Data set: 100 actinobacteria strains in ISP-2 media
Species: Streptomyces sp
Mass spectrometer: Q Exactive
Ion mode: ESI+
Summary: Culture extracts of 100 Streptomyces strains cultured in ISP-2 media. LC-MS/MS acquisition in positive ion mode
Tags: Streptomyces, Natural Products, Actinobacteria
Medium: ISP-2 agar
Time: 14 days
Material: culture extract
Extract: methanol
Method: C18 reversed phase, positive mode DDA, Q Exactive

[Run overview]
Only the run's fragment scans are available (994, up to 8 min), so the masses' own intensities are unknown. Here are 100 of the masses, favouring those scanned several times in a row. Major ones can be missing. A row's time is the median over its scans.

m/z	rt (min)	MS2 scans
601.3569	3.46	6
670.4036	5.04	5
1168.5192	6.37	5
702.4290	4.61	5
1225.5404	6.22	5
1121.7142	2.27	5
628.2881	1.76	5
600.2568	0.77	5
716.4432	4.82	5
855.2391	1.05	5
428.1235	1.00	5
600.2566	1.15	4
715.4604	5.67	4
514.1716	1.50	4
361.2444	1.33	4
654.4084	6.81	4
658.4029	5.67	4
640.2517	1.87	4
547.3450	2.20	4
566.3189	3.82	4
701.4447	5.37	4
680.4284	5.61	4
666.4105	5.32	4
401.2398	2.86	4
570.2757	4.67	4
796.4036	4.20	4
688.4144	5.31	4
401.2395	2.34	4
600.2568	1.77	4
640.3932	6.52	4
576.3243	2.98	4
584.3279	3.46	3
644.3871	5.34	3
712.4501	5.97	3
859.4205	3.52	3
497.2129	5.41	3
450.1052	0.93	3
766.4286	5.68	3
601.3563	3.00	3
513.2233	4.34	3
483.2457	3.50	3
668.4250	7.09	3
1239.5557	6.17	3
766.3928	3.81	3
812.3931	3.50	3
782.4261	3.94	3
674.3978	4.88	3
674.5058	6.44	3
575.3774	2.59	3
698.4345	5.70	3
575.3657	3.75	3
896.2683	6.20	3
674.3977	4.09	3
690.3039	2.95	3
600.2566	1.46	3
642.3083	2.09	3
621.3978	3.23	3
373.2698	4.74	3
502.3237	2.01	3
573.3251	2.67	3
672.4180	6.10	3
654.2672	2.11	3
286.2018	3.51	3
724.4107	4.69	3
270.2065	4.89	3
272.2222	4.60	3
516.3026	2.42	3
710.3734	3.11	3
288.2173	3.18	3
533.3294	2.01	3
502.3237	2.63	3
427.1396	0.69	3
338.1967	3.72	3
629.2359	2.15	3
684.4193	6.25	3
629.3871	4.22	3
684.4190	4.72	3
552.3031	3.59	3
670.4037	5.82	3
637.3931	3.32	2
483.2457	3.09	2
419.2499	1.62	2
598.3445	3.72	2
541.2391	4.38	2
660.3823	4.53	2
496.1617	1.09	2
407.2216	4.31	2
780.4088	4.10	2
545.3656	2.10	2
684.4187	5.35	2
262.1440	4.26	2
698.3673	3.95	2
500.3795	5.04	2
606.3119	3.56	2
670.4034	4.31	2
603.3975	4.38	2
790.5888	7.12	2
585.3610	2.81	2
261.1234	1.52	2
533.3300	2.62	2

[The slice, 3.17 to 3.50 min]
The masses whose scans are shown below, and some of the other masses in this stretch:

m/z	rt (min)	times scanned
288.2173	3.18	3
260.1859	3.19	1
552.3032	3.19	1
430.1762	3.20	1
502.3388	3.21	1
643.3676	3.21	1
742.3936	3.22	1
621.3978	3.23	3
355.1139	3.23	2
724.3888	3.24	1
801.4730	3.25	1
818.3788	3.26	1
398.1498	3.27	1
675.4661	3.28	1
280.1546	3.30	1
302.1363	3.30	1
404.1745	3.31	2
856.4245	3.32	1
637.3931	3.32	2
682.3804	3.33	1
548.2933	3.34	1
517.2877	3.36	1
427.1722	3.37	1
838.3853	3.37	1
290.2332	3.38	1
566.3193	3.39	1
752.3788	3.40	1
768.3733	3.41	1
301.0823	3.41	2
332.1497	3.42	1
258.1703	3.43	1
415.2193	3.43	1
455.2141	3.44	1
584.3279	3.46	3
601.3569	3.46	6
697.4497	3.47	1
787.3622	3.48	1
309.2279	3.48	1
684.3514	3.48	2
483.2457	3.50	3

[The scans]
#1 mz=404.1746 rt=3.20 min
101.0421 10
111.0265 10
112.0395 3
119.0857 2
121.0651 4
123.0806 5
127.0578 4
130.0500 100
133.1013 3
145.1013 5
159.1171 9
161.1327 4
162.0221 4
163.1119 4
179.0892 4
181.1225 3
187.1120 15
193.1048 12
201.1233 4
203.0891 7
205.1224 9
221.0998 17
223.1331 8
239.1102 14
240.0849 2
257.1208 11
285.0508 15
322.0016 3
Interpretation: Small ions: 159.1171 C12H15+, 145.1013 C11H13+, 130.0500 C5H8NO3+, 123.0806 C8H11O+. Formula candidates: C18H30NO7S+, score 0.15. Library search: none.

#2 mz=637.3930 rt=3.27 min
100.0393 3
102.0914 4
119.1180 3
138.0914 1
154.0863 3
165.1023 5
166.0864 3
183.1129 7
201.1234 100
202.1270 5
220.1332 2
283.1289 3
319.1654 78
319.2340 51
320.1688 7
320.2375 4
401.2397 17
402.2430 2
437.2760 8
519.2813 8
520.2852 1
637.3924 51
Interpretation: [M+H]+ of C31H52N6O8; best candidate, uncertain: legonoxamine A, NCCCCCN(O)C(=O)CCC(=O)NCCCCCN(O)C(=O)CCC(=O)NCCCCCN(O)C(=O)Cc1ccccc1.
Peak assignments: 637.3924 precursor; 519.2813 C26H39N4O7+; 437.2760 C22H37N4O5+; 401.2397 C18H33N4O6+; 319.2340 C14H31N4O4+; 319.1654 C17H23N2O4+; 183.1129 C9H15N2O2+; 165.1023 C9H13N2O+
Candidates for C31H52N6O8 [M+H]+, with the chance of each: legonoxamine A, NCCCCCN(O)C(=O)CCC(=O)NCCCCCN(O)C(=O)CCC(=O)NCCCCCN(O)C(=O)Cc1ccccc1 0.56; none of these 0.44

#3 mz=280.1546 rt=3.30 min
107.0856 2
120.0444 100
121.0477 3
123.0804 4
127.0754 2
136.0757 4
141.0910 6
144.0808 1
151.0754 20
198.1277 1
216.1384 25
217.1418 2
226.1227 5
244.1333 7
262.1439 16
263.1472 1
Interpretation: Composition C15H22NO4+; not identified further.
Peak assignments: 262.1439 C15H20NO3+ (loss of H2O); 244.1333 C15H18NO2+ (loss of 2 H2O); 226.1227 C15H16NO+ (loss of 3 H2O); 216.1384 C14H18NO+ (loss of CH2O2 + H2O); 151.0754 C9H11O2+; 141.0910 C8H13O2+; 136.0757 C8H10NO+; 120.0444 C7H6NO+

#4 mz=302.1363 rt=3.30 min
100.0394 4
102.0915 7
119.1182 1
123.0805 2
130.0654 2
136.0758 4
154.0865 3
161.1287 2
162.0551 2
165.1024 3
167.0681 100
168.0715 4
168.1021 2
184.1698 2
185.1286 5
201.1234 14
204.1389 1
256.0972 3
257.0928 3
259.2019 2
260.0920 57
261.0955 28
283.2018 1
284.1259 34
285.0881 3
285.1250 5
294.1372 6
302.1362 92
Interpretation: Likely formula C15H21NO4 ([M+Na]+, ion C15H21NNaO4+). Class: Organooxygen compounds. This ion alone may not settle the call.
Peak assignments: 302.1362 precursor; 284.1259 C15H19NNaO3+ (loss of H2O); 167.0681 C7H12NaO3+; 102.0915 C5H12NO+; 100.0394 C4H6NO2+

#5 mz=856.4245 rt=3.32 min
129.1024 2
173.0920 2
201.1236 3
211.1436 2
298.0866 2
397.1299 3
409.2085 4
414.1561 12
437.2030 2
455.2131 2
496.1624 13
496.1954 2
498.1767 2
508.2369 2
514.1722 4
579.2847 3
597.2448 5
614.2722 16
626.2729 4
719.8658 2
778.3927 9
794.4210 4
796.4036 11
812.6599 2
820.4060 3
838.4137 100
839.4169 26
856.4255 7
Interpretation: Precursor loses H2O to 838.4137, C2H4O2 to 796.4036. No formula scored well. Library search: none.

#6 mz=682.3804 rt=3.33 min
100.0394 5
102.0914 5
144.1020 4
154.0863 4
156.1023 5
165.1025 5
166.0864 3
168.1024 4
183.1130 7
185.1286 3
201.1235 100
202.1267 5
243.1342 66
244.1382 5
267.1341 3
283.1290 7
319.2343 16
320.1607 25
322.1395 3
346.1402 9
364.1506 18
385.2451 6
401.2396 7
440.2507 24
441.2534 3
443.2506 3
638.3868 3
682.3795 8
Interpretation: Small ions: 165.1025 C9H13N2O+. Formula candidates: C36H52N5O8+, score 0.08. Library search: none.

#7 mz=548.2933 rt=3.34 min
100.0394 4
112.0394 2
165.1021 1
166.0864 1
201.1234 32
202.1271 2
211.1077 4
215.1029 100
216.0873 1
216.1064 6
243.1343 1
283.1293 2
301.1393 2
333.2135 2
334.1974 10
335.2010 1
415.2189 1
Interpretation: Formula only (level 4): C23H41N5O10, [M+H]+.
Peak assignments: 334.1974 C14H28N3O6+; 215.1029 C9H15N2O4+; 100.0394 C4H6NO2+

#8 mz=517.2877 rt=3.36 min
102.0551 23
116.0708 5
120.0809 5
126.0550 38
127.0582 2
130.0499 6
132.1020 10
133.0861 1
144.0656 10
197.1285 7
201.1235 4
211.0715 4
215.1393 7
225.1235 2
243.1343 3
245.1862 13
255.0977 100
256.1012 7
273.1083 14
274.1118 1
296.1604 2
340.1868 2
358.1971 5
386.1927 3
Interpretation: Small ions: 144.0656 C6H10NO3+, 132.1020 C6H14NO2+, 130.0499 C5H8NO3+, 126.0550 C6H8NO2+, 120.0809 C8H10N+, 102.0551 C4H8NO2+. No formula scored well. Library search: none.

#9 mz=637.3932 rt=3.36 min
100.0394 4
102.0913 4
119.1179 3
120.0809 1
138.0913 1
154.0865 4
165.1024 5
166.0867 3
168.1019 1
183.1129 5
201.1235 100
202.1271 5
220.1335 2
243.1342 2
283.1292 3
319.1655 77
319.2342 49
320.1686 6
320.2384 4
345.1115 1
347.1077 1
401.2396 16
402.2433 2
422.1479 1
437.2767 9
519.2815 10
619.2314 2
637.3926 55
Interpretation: [M+H]+ of C31H52N6O8; best candidate, uncertain: legonoxamine A, NCCCCCN(O)C(=O)CCC(=O)NCCCCCN(O)C(=O)CCC(=O)NCCCCCN(O)C(=O)Cc1ccccc1. Class: Benzene and substituted derivatives.
Peak assignments: 637.3926 precursor; 519.2815 C26H39N4O7+; 437.2767 C22H37N4O5+; 401.2396 C18H33N4O6+; 319.2342 C14H31N4O4+; 319.1655 C17H23N2O4+; 183.1129 C9H15N2O2+; 165.1024 C9H13N2O+; 154.0865 C8H12NO2+
Candidates for C31H52N6O8 [M+H]+, with the chance of each: legonoxamine A, NCCCCCN(O)C(=O)CCC(=O)NCCCCCN(O)C(=O)CCC(=O)NCCCCCN(O)C(=O)Cc1ccccc1 0.56; none of these 0.44

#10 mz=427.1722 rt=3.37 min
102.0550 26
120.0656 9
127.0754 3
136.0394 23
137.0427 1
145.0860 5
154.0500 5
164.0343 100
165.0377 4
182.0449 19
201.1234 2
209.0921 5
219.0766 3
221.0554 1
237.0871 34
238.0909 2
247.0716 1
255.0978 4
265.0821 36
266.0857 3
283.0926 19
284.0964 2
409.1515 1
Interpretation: Small ions: 120.0656 C4H10NO3+, 102.0550 C4H8NO2+. Formula candidates: C19H27N2O9+, score 0.08. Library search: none.

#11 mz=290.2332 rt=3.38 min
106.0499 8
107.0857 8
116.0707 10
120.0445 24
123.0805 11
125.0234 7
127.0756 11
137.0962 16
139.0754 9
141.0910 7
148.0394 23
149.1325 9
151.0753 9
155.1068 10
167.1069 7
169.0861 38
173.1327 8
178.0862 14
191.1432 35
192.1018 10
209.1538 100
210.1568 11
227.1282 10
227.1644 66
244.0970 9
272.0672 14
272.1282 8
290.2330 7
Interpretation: Small ions: 116.0707 C5H10NO2+, 106.0499 C3H8NO3+. Formula candidates: C15H32NO4+, score 0.19. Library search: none.

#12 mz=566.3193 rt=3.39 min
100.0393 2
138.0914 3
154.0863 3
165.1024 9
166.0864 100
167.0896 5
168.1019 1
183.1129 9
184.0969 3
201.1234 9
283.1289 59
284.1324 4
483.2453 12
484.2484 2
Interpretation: Best ion formula, uncertain: C27H44N5O8+. This ion alone may not settle the call.
Peak assignments: 483.2453 C22H35N4O8+ (loss of C5H9N); 283.1289 C13H19N2O5+; 183.1129 C9H15N2O2+; 166.0864 C9H12NO2+; 165.1024 C9H13N2O+

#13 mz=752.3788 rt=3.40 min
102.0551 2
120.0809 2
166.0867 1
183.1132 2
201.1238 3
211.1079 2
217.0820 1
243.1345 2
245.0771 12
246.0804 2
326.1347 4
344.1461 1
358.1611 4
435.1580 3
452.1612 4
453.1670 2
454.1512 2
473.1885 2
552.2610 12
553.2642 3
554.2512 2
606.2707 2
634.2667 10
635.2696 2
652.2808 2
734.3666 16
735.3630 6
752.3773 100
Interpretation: Small ions: 166.0867 C9H12NO2+, 120.0809 C8H10N+, 102.0551 C4H8NO2+. No formula scored well. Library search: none.

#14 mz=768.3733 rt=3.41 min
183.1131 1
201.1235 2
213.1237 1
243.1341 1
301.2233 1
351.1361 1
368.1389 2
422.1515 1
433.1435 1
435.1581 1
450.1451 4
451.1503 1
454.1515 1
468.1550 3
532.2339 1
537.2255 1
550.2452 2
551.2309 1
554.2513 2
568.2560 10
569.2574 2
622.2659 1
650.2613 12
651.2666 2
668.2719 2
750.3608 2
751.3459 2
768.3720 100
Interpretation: Best ion formula, uncertain: C44H51N5NaO6+.
Peak assignments: 768.3720 precursor; 751.3459 C44H48N4NaO6+ (loss of NH3); 750.3608 C44H49N5NaO5+ (loss of H2O); 668.2719 C39H39N3NaO6+; 650.2613 C39H37N3NaO5+; 468.1550 C27H22N3O5+; 450.1451 C27H20N3O4+; 368.1389 C23H18N3O2+; 351.1361 C23H20NaO2+; 301.2233 C14H29N4O3+; 243.1341 C11H19N2O4+; 213.1237 C10H17N2O3+; 183.1131 C9H15N2O2+

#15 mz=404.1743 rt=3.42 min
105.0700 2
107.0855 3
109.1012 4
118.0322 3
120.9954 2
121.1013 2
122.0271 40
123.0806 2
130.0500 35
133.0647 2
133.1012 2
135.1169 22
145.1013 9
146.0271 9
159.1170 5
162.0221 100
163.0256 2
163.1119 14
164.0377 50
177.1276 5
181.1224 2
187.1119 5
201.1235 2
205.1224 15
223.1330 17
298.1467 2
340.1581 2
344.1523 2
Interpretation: Likely formula C18H29NO7S ([M+H]+, ion C18H30NO7S+). Class: Carboxylic acids and derivatives.
Peak assignments: 223.1330 C13H19O3+; 205.1224 C13H17O2+; 187.1119 C13H15O+; 177.1276 C12H17O+; 164.0377 C5H10NO3S+; 163.1119 C11H15O+; 162.0221 C5H8NO3S+; 159.1170 C12H15+; 146.0271 C5H8NO2S+; 145.1013 C11H13+; 135.1169 C10H15+; 130.0500 C5H8NO3+; 122.0271 C3H8NO2S+

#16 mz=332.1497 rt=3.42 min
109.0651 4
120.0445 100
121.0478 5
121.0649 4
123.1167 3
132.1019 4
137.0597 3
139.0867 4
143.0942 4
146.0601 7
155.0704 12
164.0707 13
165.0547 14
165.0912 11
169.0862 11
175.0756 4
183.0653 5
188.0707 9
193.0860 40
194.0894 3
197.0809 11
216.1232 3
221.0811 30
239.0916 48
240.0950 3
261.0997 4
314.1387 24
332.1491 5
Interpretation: Likely formula C18H21NO5 ([M+H]+, ion C18H22NO5+).
Peak assignments: 332.1491 precursor; 314.1387 C18H20NO4+ (loss of H2O); 239.0916 C12H15O5+ (loss of C6H7N); 221.0811 C12H13O4+; 197.0809 C10H13O4+; 193.0860 C11H13O3+; 188.0707 C11H10NO2+; 183.0653 C9H11O4+; 169.0862 C9H13O3+; 165.0912 C10H13O2+; 165.0547 C9H9O3+; 164.0707 C9H10NO2+; 155.0704 C8H11O3+; 146.0601 C9H8NO+; 132.1019 C6H14NO2+; 120.0445 C7H6NO+

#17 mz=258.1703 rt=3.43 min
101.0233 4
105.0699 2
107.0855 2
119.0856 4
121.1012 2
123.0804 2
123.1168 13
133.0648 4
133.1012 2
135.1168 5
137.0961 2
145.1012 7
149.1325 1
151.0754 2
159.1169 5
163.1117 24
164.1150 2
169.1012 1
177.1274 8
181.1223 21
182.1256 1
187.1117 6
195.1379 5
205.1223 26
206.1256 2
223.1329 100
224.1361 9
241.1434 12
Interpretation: Composition C13H24NO4+; not identified further.
Peak assignments: 241.1434 C13H21O4+ (loss of NH3); 223.1329 C13H19O3+ (loss of H2O + NH3); 205.1223 C13H17O2+ (loss of 2 H2O + NH3); 195.1379 C12H19O2+ (loss of CH5NO2); 187.1117 C13H15O+; 181.1223 C11H17O2+ (loss of C2H7NO2); 177.1274 C12H17O+; 163.1117 C11H15O+; 159.1169 C12H15+; 145.1012 C11H13+; 135.1168 C10H15+; 123.1168 C9H15+; 101.0233 C4H5O3+

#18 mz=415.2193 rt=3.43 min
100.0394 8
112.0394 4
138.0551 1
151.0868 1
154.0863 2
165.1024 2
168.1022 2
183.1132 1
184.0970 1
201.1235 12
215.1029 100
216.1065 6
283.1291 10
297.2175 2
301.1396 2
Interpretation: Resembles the [M+H]+ spectrum of Bisucaberin (O=C1CCC(=O)N(O)CCCCCNC(=O)CCC(=O)N(O)CCCCCN1, m/z 401.2395); the precursor differs by +O -H2. Formula C18H30N4O7, [M+H]+. Treat the relationship as a lead only.
Peak assignments: 283.1291 C13H19N2O5+; 215.1029 C9H15N2O4+; 184.0970 C9H14NO3+; 183.1132 C9H15N2O2+; 168.1022 C9H14NO2+; 165.1024 C9H13N2O+; 154.0863 C8H12NO2+; 151.0868 C8H11N2O+; 100.0394 C4H6NO2+

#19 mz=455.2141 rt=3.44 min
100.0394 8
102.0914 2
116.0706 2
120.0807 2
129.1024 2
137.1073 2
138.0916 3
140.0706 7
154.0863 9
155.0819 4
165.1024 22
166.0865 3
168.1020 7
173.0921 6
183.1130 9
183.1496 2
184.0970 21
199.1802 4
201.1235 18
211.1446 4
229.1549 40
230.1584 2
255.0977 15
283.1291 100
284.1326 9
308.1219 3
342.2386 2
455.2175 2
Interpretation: Small ions: 173.0921 C7H13N2O3+, 165.1024 C9H13N2O+, 154.0863 C8H12NO2+, 140.0706 C7H10NO2+, 100.0394 C4H6NO2+. Formula candidates: C20H31N4O8+, score 0.33. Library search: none.

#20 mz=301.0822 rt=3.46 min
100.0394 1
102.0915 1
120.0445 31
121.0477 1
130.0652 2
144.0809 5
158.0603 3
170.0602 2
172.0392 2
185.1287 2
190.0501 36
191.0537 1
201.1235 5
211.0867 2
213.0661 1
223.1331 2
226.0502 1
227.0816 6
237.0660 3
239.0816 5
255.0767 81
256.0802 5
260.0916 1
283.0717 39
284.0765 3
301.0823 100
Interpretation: Likely formula C15H12N2O5 ([M+H]+, ion C15H13N2O5+).
Peak assignments: 301.0823 precursor; 283.0717 C15H11N2O4+ (loss of H2O); 255.0767 C14H11N2O3+ (loss of CH2O2); 239.0816 C14H11N2O2+ (loss of CH2O3); 227.0816 C13H11N2O2+ (loss of C2H2O3); 190.0501 C10H8NO3+; 158.0603 C10H8NO+; 144.0809 C10H10N+; 120.0445 C7H6NO+

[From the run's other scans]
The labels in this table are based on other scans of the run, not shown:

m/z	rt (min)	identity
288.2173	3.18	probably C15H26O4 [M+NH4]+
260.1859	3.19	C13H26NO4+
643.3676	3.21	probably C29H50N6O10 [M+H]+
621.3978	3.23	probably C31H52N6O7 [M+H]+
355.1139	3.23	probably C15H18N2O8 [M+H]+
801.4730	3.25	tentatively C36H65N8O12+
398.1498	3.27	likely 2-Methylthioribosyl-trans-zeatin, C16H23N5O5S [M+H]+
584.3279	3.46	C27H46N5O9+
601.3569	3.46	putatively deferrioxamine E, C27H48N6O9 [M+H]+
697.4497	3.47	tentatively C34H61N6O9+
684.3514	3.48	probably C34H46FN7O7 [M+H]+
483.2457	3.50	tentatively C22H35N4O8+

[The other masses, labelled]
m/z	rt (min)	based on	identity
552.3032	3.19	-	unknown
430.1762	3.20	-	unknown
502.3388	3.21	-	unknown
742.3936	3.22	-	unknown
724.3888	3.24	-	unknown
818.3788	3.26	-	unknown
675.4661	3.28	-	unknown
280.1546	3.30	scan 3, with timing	probably [M+H]+ of the molecule that gives 302.1363 (C15H21NO4)
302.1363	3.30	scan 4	probably C15H21NO4 [M+Na]+
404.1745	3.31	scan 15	probably C18H29NO7S [M+H]+
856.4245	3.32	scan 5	unknown
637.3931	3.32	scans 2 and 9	tentatively legonoxamine A, C31H52N6O8 [M+H]+
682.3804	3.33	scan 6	unknown
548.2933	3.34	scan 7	probably C23H41N5O10 [M+H]+
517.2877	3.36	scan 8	unknown
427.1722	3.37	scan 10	unknown
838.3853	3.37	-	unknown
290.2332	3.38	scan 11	unknown
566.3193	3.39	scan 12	tentatively C27H44N5O8+
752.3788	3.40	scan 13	unknown
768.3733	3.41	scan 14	tentatively C44H51N5NaO6+
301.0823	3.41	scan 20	probably C15H12N2O5 [M+H]+
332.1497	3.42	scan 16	probably C18H21NO5 [M+H]+
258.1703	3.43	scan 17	C13H24NO4+
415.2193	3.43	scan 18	probably C18H30N4O7 [M+H]+
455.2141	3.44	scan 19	unknown
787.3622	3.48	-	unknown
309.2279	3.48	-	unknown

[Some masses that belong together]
- At 3.30 min, 2 masses probably come from one molecule, C15H21NO4: 302.1363 [M+Na]+ and 280.1546 [M+H]+.